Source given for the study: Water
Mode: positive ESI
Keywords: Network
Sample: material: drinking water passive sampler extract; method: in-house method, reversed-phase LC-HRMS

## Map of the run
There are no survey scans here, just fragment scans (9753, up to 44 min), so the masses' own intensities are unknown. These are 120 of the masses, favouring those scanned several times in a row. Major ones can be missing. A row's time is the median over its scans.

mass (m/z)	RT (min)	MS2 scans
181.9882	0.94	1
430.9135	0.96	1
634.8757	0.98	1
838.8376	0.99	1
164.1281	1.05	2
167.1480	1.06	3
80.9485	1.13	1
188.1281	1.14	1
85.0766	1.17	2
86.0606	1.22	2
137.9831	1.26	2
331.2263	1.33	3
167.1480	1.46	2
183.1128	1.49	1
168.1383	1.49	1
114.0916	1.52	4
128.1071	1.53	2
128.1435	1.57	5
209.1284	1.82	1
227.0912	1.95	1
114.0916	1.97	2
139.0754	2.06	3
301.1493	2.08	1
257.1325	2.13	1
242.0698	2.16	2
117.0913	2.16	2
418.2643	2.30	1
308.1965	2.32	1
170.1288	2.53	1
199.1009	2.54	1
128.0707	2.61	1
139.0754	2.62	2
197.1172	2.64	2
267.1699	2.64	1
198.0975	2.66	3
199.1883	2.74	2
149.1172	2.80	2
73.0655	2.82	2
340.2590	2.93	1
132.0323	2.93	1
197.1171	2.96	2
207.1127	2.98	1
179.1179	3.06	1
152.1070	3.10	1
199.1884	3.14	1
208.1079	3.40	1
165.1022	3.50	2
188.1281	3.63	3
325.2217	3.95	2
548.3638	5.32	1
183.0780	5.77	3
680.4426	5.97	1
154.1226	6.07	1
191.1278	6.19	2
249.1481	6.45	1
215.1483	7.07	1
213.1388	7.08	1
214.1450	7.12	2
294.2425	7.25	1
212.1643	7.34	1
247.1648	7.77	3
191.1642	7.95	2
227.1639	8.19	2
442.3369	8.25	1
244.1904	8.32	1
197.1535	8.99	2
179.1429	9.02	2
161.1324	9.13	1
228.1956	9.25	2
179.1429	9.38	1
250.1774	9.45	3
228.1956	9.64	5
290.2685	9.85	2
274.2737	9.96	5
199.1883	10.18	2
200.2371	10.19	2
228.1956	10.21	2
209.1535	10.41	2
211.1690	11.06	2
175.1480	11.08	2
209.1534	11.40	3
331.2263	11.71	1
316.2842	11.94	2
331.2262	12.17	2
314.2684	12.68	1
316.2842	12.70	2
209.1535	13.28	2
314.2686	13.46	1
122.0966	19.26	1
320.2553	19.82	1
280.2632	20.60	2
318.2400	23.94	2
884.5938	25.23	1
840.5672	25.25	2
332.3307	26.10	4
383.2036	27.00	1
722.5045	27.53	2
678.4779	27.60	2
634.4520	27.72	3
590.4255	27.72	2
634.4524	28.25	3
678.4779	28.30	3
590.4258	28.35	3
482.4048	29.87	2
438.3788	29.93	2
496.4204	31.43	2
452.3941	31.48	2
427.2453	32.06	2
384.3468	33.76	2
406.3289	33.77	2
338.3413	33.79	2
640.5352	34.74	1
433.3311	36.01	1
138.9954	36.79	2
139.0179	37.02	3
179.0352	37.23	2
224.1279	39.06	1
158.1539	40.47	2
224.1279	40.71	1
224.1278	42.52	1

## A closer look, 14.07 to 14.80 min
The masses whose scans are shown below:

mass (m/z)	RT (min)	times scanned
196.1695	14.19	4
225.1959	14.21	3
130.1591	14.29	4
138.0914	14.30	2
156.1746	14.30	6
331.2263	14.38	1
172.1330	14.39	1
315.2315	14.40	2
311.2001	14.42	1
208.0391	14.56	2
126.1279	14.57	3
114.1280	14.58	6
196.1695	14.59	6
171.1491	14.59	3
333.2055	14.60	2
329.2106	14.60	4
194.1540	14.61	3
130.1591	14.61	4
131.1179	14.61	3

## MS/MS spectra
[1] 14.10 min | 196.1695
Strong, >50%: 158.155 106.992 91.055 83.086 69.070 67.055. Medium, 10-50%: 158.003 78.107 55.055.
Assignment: Composition C12H22NO+; not identified further.
Peak assignments:
  67.055 C5H7+
  69.070 C5H9+
  83.086 C6H11+
  91.055 C7H7+

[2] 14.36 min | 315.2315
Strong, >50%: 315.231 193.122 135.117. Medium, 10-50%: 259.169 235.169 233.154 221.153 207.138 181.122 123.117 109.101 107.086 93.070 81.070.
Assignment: C21H31O2+; most likely C21H30O2 as [M+H]+. No structure assigned.
Peak assignments:
  81.070 C6H9+
  93.070 C7H9+
  107.086 C8H11+
  109.101 C8H13+
  123.117 C9H15+
  135.117 C10H15+
  181.122 C11H17O2+
  193.122 C12H17O2+
  207.138 C13H19O2+
  221.153 C14H21O2+ (C7H10 lost)
  233.154 C15H21O2+ (C6H10 lost)
  235.169 C15H23O2+ (C6H8 lost)
  259.169 C17H23O2+ (C4H8 lost)
  315.231 C21H31O2+ (precursor)
Chance of each structure for C21H30O2 [M+H]+:
  delta9-Tetrahydrocannabinol, CCCCCc1cc(O)c2c(c1)OC(C)(C)C1CCC(C)=CC21: 21%
  Cannabidiol, C=C(C)C1CCC(C)=CC1c1c(O)cc(CCCCC)cc1O: 19%
  Isotetrahydrocannabinol, C=C(C)C1CCC2(C)CC1c1c(O)cc(CCCCC)cc1O2: 4%
  C=C(C)C1CCC=C(C)C1c1c(O)cc(CCCCC)cc1O: 4%
  CC=CC1CCC(C)=CC1c1c(O)cc(CCCCC)cc1O: 4%
  other: 48%

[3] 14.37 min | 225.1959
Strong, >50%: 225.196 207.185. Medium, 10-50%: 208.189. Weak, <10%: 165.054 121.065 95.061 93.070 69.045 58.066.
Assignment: C13H25N2O+; most likely C13H24N2O as [M+H]+. No structure assigned.
Peak assignments:
  69.045 C3H5N2+
  207.185 C13H23N2+ (H2O lost)
  225.196 C13H25N2O+ (precursor)
Chance of each structure for C13H24N2O [M+H]+:
  1-(1H-imidazol-2-yl)decan-1-ol, CCCCCCCCCC(O)c1ncc[nH]1: 36%
  1-(1H-imidazol-2-yl)decan-2-ol, CCCCCCCCC(O)Cc1ncc[nH]1: 12%
  CCCCCCCCCC(O)c1cnc[nH]1 (in silico): 4%
  other: 48%

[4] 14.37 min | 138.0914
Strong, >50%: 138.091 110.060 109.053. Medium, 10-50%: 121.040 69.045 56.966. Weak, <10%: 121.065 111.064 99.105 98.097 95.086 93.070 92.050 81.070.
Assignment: C8H12NO+; most likely C8H11NO as [M+H]+. No structure assigned.
Peak assignments:
  81.070 C6H9+ (C2H3NO lost)
  93.070 C7H9+ (CH3NO lost)
  109.053 C6H7NO+•
  110.060 C6H8NO+ (C2H4 lost)
  121.065 C8H9O+ (NH3 lost)
  138.091 C8H12NO+ (precursor)
Chance of each structure for C8H11NO [M+H]+:
  4-(ethylamino)phenol, CCNc1ccc(O)cc1: 15%
  other: 85%

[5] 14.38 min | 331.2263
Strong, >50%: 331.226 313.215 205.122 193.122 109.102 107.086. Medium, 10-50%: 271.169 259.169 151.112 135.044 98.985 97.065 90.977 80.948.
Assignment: Composition C21H31O3+; not identified further.
Peak assignments:
  97.065 C6H9O+
  107.086 C8H11+
  109.102 C8H13+
  135.044 C8H7O2+
  151.112 C10H15O+
  193.122 C12H17O2+
  205.122 C13H17O2+
  259.169 C17H23O2+ (C4H8O lost)
  271.169 C18H23O2+ (C3H8O lost)
  331.226 C21H31O3+ (precursor)

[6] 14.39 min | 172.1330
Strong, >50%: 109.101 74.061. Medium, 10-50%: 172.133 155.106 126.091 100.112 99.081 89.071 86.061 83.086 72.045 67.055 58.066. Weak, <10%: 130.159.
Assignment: Composition C9H18NO2+; not identified further.
Peak assignments:
  67.055 C5H7+
  83.086 C6H11+ (C3H7NO2 lost)
  99.081 C6H11O+ (C3H7NO lost)
  109.101 C8H13+ (CH5NO2 lost)
  155.106 C9H15O2+ (NH3 lost)
  172.133 C9H18NO2+ (precursor)

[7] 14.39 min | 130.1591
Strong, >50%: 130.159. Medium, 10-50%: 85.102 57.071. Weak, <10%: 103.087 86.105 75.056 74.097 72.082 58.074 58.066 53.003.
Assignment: Composition C8H20N+; not identified further. Class: Organonitrogen compounds.
Peak assignments:
  57.071 C4H9+ (C4H11N lost)
  58.066 C3H8N+ (C5H12 lost)
  72.082 C4H10N+ (C4H10 lost)
  74.097 C4H12N+ (C4H8 lost)
  85.102 C6H13+ (C2H7N lost)
  130.159 C8H20N+ (precursor)

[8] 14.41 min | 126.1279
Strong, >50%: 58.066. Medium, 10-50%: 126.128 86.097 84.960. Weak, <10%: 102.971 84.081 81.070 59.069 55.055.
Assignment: Composition C8H16N+; not identified further. Possibly formed in the source.
Peak assignments:
  58.066 C3H8N+ (C5H8 lost)
  86.097 C5H12N+ (C3H4 lost)
  126.128 C8H16N+ (precursor)

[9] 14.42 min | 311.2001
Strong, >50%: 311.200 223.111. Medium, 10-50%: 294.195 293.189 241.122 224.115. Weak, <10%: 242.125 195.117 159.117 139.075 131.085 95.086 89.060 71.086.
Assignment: Cannabinol, CCCCCc1cc(O)c2c(c1)OC(C)(C)c1ccc(C)cc1-2 or a close isomer (C21H26O2, [M+H]+).
Peak assignments:
  71.086 C5H11+
  195.117 C15H15+
  223.111 C16H15O+ (C5H12O lost)
  241.122 C16H17O2+ (C5H10 lost)
  293.189 C21H25O+ (H2O lost)
  311.200 C21H27O2+ (precursor)
Chance of each structure for C21H26O2 [M+H]+:
  Cannabinol, CCCCCc1cc(O)c2c(c1)OC(C)(C)c1ccc(C)cc1-2: 36%
  Cannabinodiol, C=C(C)c1ccc(C)cc1-c1c(O)cc(CCCCC)cc1O: 5%
  6,6,10-trimethyl-3-pentylbenzo[c]chromen-1-ol, CCCCCc1cc(O)c2c(c1)OC(C)(C)c1cccc(C)c1-2: 4%
  other: 55%

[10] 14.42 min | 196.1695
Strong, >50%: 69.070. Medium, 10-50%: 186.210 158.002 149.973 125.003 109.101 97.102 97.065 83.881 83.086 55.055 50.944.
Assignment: Composition C12H22NO+; not identified further.
Peak assignments:
  55.055 C4H7+
  69.070 C5H9+
  83.086 C6H11+
  97.065 C6H9O+ (C6H13N lost)
  97.102 C7H13+ (C5H9NO lost)
  109.101 C8H13+ (C4H9NO lost)

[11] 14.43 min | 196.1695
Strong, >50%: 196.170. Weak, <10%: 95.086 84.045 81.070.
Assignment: Composition C12H22NO+; not identified further.
Peak assignments:
  81.070 C6H9+
  84.045 C4H6NO+
  95.086 C7H11+
  196.170 C12H22NO+ (precursor)

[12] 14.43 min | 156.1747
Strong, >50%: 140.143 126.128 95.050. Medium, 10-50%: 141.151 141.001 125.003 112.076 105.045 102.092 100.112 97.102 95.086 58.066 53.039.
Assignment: Composition C10H22N+; not identified further.
Peak assignments:
  53.039 C4H5+
  58.066 C3H8N+ (C7H14 lost)
  97.102 C7H13+ (C3H9N lost)
  100.112 C6H14N+ (C4H8 lost)
  126.128 C8H16N+ (C2H6 lost)
  140.143 C9H18N+ (CH4 lost)

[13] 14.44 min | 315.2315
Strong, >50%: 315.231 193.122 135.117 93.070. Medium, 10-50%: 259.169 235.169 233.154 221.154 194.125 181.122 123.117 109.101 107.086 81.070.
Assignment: C21H31O2+; most likely C21H30O2 as [M+H]+. No structure assigned.
Peak assignments:
  81.070 C6H9+
  93.070 C7H9+
  107.086 C8H11+
  109.101 C8H13+
  123.117 C9H15+
  135.117 C10H15+
  181.122 C11H17O2+
  193.122 C12H17O2+
  221.154 C14H21O2+ (C7H10 lost)
  233.154 C15H21O2+ (C6H10 lost)
  235.169 C15H23O2+ (C6H8 lost)
  259.169 C17H23O2+ (C4H8 lost)
  315.231 C21H31O2+ (precursor)
Chance of each structure for C21H30O2 [M+H]+:
  delta9-Tetrahydrocannabinol, CCCCCc1cc(O)c2c(c1)OC(C)(C)C1CCC(C)=CC21: 21%
  Cannabidiol, C=C(C)C1CCC(C)=CC1c1c(O)cc(CCCCC)cc1O: 19%
  Isotetrahydrocannabinol, C=C(C)C1CCC2(C)CC1c1c(O)cc(CCCCC)cc1O2: 4%
  C=C(C)C1CCC=C(C)C1c1c(O)cc(CCCCC)cc1O: 4%
  CC=CC1CCC(C)=CC1c1c(O)cc(CCCCC)cc1O: 4%
  other: 48%

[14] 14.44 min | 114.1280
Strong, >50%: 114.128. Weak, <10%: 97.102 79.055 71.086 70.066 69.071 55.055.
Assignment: C7H16N+; most likely C7H15N as [M+H]+. No structure assigned.
Peak assignments:
  55.055 C4H7+ (C3H9N lost)
  69.071 C5H9+ (C2H7N lost)
  70.066 C4H8N+ (C3H8 lost)
  71.086 C5H11+ (C2H5N lost)
  97.102 C7H13+ (NH3 lost)
  114.128 C7H16N+ (precursor)
Chance of each structure for C7H15N [M+H]+:
  Azocane, C1CCCNCCC1: 10%
  2,6-Dimethylpiperidine, CC1CCCC(C)N1: 4%
  hept-6-en-1-amine, C=CCCCCCN: 3%
  N-ethenyl-3-methylbutan-1-amine, C=CNCCC(C)C: 3%
  other: 80%

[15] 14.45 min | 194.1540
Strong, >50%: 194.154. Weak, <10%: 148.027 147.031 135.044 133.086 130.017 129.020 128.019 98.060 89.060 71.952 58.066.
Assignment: Tentative composition C12H20NO+. This spectrum alone may not be enough to confirm it.

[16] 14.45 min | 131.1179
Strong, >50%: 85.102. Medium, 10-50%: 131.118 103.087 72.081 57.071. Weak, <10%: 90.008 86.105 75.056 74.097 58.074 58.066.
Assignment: C6H15N2O+; most likely C6H14N2O as [M+H]+. No structure assigned.

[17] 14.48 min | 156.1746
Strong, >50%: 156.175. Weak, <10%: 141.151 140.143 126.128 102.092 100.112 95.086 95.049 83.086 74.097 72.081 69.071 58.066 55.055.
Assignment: Composition C10H22N+; not identified further.
Peak assignments:
  55.055 C4H7+
  58.066 C3H8N+ (C7H14 lost)
  69.071 C5H9+ (C5H13N lost)
  72.081 C4H10N+ (C6H12 lost)
  74.097 C4H12N+ (C6H10 lost)
  83.086 C6H11+ (C4H11N lost)
  100.112 C6H14N+ (C4H8 lost)
  126.128 C8H16N+ (C2H6 lost)
  140.143 C9H18N+ (CH4 lost)
  156.175 C10H22N+ (precursor)
Chance of each structure for C10H22N [M]+:
  1,1,4,4-tetramethylazepan-1-ium, CC1(C)CCC[N+](C)(C)CC1: 10%
  1,1,2,2,3,3-hexamethylpyrrolidin-1-ium, CC1(C)CC[N+](C)(C)C1(C)C: 4%
  other: 86%

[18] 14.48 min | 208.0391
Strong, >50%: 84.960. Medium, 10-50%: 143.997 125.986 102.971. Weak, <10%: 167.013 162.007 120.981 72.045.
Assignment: Probably not a sample metabolite as such: calcium adduct ion, CaC7H10N3O2+.

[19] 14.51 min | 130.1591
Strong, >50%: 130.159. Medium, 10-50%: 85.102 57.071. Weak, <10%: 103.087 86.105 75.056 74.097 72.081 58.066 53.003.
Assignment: Composition C8H20N+; not identified further.
Peak assignments:
  57.071 C4H9+ (C4H11N lost)
  58.066 C3H8N+ (C5H12 lost)
  72.081 C4H10N+ (C4H10 lost)
  74.097 C4H12N+ (C4H8 lost)
  85.102 C6H13+ (C2H7N lost)
  130.159 C8H20N+ (precursor)

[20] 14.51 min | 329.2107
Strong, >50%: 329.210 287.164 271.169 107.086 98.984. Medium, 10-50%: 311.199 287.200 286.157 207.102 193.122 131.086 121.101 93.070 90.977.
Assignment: C21H29O3+; most likely C21H28O3 as [M+H]+. No structure assigned.
Peak assignments:
  93.070 C7H9+
  107.086 C8H11+
  121.101 C9H13+
  131.086 C10H11+
  193.122 C12H17O2+
  207.102 C12H15O3+
  271.169 C18H23O2+ (C3H6O lost)
  286.157 C18H22O3+•
  287.164 C18H23O3+ (C3H6 lost)
  287.200 C19H27O2+ (C2H2O lost)
  329.210 C21H29O3+ (precursor)
Chance of each structure for C21H28O3 [M+H]+:
  CCCCCc1cc(O)c2c(c1)OC(C)(C)C1=C2C(=O)C(C)CC1: 8%
  CCCCCc1cc(O)c2c(c1)OC(C)(C)C1=C2CC(C)CC1=O: 8%
  other: 84%

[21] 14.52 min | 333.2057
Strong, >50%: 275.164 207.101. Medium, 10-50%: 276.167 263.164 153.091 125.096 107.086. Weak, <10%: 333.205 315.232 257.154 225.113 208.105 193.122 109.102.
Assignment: Tentatively Cannabichromanon, CCCCCc1cc(O)c2c(c1)OC(C)(C)C(CCC(C)=O)C2=O or a related isomer (C20H28O4, [M+H]+).
Peak assignments:
  107.086 C8H11+
  109.102 C8H13+
  125.096 C8H13O+
  153.091 C9H13O2+
  193.122 C12H17O2+
  207.101 C12H15O3+
  225.113 C12H17O4+
  257.154 C17H21O2+ (C3H8O2 lost)
  263.164 C16H23O3+ (C4H6O lost)
  275.164 C17H23O3+ (C3H6O lost)
  333.205 C20H29O4+ (precursor)
Chance of each structure for C20H28O4 [M+H]+:
  Cannabichromanon, CCCCCc1cc(O)c2c(c1)OC(C)(C)C(CCC(C)=O)C2=O: 47%
  other: 53%

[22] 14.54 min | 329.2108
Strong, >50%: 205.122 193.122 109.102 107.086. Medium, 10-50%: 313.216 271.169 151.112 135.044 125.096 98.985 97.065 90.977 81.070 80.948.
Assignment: C21H29O3+; most likely C21H28O3 as [M+H]+. No structure assigned.
Peak assignments:
  81.070 C6H9+
  97.065 C6H9O+
  107.086 C8H11+
  109.102 C8H13+
  125.096 C8H13O+
  135.044 C8H7O2+
  151.112 C10H15O+
  193.122 C12H17O2+
  205.122 C13H17O2+
  271.169 C18H23O2+ (C3H6O lost)

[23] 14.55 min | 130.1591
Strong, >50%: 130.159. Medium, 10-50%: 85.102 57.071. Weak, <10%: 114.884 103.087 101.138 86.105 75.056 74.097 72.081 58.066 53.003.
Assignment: Composition C8H20N+; not identified further.
Peak assignments:
  57.071 C4H9+ (C4H11N lost)
  58.066 C3H8N+ (C5H12 lost)
  72.081 C4H10N+ (C4H10 lost)
  74.097 C4H12N+ (C4H8 lost)
  85.102 C6H13+ (C2H7N lost)
  130.159 C8H20N+ (precursor)

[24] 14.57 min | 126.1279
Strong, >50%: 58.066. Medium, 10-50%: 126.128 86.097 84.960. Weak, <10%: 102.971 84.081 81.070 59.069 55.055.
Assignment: Composition C8H16N+; not identified further. Possibly formed in the source.
Peak assignments:
  58.066 C3H8N+ (C5H8 lost)
  86.097 C5H12N+ (C3H4 lost)
  126.128 C8H16N+ (precursor)

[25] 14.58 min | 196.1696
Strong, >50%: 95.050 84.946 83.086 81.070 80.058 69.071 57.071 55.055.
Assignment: Composition C12H22NO+; not identified further.
Peak assignments:
  55.055 C4H7+
  57.071 C4H9+
  69.071 C5H9+
  81.070 C6H9+
  83.086 C6H11+
  95.050 C6H7O+

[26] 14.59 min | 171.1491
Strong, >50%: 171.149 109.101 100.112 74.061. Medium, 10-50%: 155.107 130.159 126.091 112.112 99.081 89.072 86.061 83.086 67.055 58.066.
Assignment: C9H19N2O+; most likely C9H18N2O as [M+H]+. No structure assigned.
Peak assignments:
  58.066 C3H8N+
  67.055 C5H7+
  74.061 C3H8NO+ (C6H11N lost)
  83.086 C6H11+ (C3H8N2O lost)
  86.061 C4H8NO+ (C5H11N lost)
  89.072 C3H9N2O+ (C6H10 lost)
  99.081 C6H11O+ (C3H8N2 lost)
  100.112 C6H14N+ (C3H5NO lost)
  109.101 C8H13+ (CH6N2O lost)
  112.112 C7H14N+ (C2H5NO lost)
  126.091 C7H12NO+ (C2H7N lost)
  171.149 C9H19N2O+ (precursor)

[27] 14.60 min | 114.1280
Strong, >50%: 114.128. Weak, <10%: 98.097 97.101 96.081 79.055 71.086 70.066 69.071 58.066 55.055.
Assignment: Tentative composition C7H16N+. This spectrum alone may not be enough to confirm it.
Peak assignments:
  55.055 C4H7+ (C3H9N lost)
  58.066 C3H8N+ (C4H8 lost)
  69.071 C5H9+ (C2H7N lost)
  70.066 C4H8N+ (C3H8 lost)
  71.086 C5H11+ (C2H5N lost)
  97.101 C7H13+ (NH3 lost)
  98.097 C6H12N+ (CH4 lost)
  114.128 C7H16N+ (precursor)

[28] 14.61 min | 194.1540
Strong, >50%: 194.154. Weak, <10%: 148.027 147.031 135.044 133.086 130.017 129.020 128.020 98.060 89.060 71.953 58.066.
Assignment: Tentative composition C12H20NO+. This spectrum alone may not be enough to confirm it.

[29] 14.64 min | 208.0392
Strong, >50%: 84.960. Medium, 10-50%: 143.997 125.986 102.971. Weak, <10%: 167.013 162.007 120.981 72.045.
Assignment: Probably not a sample metabolite as such: calcium adduct ion, CaC7H10N3O2+.

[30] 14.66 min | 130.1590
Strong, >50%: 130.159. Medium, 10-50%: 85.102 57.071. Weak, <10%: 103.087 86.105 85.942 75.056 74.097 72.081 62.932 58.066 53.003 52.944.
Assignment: Composition C8H20N+; not identified further. Class: Organonitrogen compounds.
Peak assignments:
  57.071 C4H9+ (C4H11N lost)
  58.066 C3H8N+ (C5H12 lost)
  72.081 C4H10N+ (C4H10 lost)
  74.097 C4H12N+ (C4H8 lost)
  85.102 C6H13+ (C2H7N lost)
  130.159 C8H20N+ (precursor)

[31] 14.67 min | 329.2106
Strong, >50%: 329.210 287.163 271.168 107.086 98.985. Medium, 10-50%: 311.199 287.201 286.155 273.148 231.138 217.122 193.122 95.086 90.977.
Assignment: C21H29O3+; most likely C21H28O3 as [M+H]+. No structure assigned. Class: Benzopyrans.
Peak assignments:
  95.086 C7H11+
  107.086 C8H11+
  193.122 C12H17O2+
  217.122 C14H17O2+
  231.138 C15H19O2+ (C6H10O lost)
  271.168 C18H23O2+ (C3H6O lost)
  273.148 C17H21O3+ (C4H8 lost)
  286.155 C18H22O3+•
  287.163 C18H23O3+ (C3H6 lost)
  287.201 C19H27O2+ (C2H2O lost)
  329.210 C21H29O3+ (precursor)
Chance of each structure for C21H28O3 [M+H]+:
  CCCCCc1cc(O)c2c(c1)OC(C)(C)C1=C2C(=O)C(C)CC1: 8%
  CCCCCc1cc(O)c2c(c1)OC(C)(C)C1=C2CC(C)CC1=O: 8%
  other: 84%

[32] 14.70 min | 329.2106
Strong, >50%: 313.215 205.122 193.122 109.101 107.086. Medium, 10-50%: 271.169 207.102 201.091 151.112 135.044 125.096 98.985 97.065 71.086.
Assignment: C21H29O3+; most likely C21H28O3 as [M+H]+. No structure assigned.
Peak assignments:
  71.086 C5H11+
  97.065 C6H9O+
  107.086 C8H11+
  109.101 C8H13+
  125.096 C8H13O+
  135.044 C8H7O2+
  151.112 C10H15O+
  193.122 C12H17O2+
  201.091 C13H13O2+
  205.122 C13H17O2+
  207.102 C12H15O3+
  271.169 C18H23O2+ (C3H6O lost)

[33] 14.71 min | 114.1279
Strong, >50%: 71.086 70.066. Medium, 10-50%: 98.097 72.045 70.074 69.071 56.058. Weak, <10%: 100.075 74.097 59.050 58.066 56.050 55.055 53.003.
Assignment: Tentative composition C7H16N+.
Peak assignments:
  55.055 C4H7+ (C3H9N lost)
  56.050 C3H6N+ (C4H10 lost)
  58.066 C3H8N+ (C4H8 lost)
  69.071 C5H9+ (C2H7N lost)
  70.066 C4H8N+ (C3H8 lost)
  71.086 C5H11+ (C2H5N lost)
  74.097 C4H12N+ (C3H4 lost)
  98.097 C6H12N+ (CH4 lost)

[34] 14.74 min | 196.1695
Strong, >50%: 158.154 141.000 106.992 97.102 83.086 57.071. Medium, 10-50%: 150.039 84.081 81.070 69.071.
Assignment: Tentative composition C12H22NO+.
Peak assignments:
  57.071 C4H9+
  69.071 C5H9+
  81.070 C6H9+
  83.086 C6H11+
  84.081 C5H10N+
  158.154 C9H20NO+ (C3H2 lost)

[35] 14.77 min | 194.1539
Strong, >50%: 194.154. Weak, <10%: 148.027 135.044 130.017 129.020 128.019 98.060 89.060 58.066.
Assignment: Tentative composition C12H20NO+. This ion alone may not settle the call.

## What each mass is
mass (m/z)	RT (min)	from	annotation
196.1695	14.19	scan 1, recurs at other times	C12H22NO+ (perhaps background, or a peak's tail)
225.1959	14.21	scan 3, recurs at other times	probably C13H24N2O [M+H]+ (perhaps background, or a peak's tail)
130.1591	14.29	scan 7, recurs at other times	C8H20N+ (perhaps background, or a peak's tail)
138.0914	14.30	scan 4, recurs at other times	probably C8H11NO [M+H]+ (perhaps background, or a peak's tail)
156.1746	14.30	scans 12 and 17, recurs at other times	C10H22N+ (perhaps background, or a peak's tail)
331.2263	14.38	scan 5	C21H31O3+
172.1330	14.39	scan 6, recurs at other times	C9H18NO2+ (perhaps background, or a peak's tail)
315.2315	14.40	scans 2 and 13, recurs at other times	probably C21H30O2 [M+H]+ (perhaps background, or a peak's tail)
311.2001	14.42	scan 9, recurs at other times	Cannabinol or an isomer, C21H26O2 [M+H]+ (perhaps background, or a peak's tail)
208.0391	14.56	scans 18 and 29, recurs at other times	probably a calcium adduct ion (perhaps background, or a peak's tail)
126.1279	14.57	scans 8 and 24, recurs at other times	probably C8H16N+ (perhaps background, or a peak's tail)
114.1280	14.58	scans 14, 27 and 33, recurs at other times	probably C7H15N [M+H]+ (perhaps background, or a peak's tail)
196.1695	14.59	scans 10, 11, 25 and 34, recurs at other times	C12H22NO+ (perhaps background, or a peak's tail)
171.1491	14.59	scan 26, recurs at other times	probably C9H18N2O [M+H]+ (perhaps background, or a peak's tail)
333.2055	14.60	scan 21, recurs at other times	tentatively Cannabichromanon or an isomer, C20H28O4 [M+H]+ (perhaps background, or a peak's tail)
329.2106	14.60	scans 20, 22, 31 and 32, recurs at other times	probably C21H28O3 [M+H]+ (perhaps background, or a peak's tail)
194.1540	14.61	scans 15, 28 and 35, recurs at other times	tentatively C12H20NO+ (perhaps background, or a peak's tail)
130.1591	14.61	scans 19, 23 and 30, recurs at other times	C8H20N+ (perhaps background, or a peak's tail)
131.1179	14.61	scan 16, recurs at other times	probably C6H14N2O [M+H]+ (perhaps background, or a peak's tail)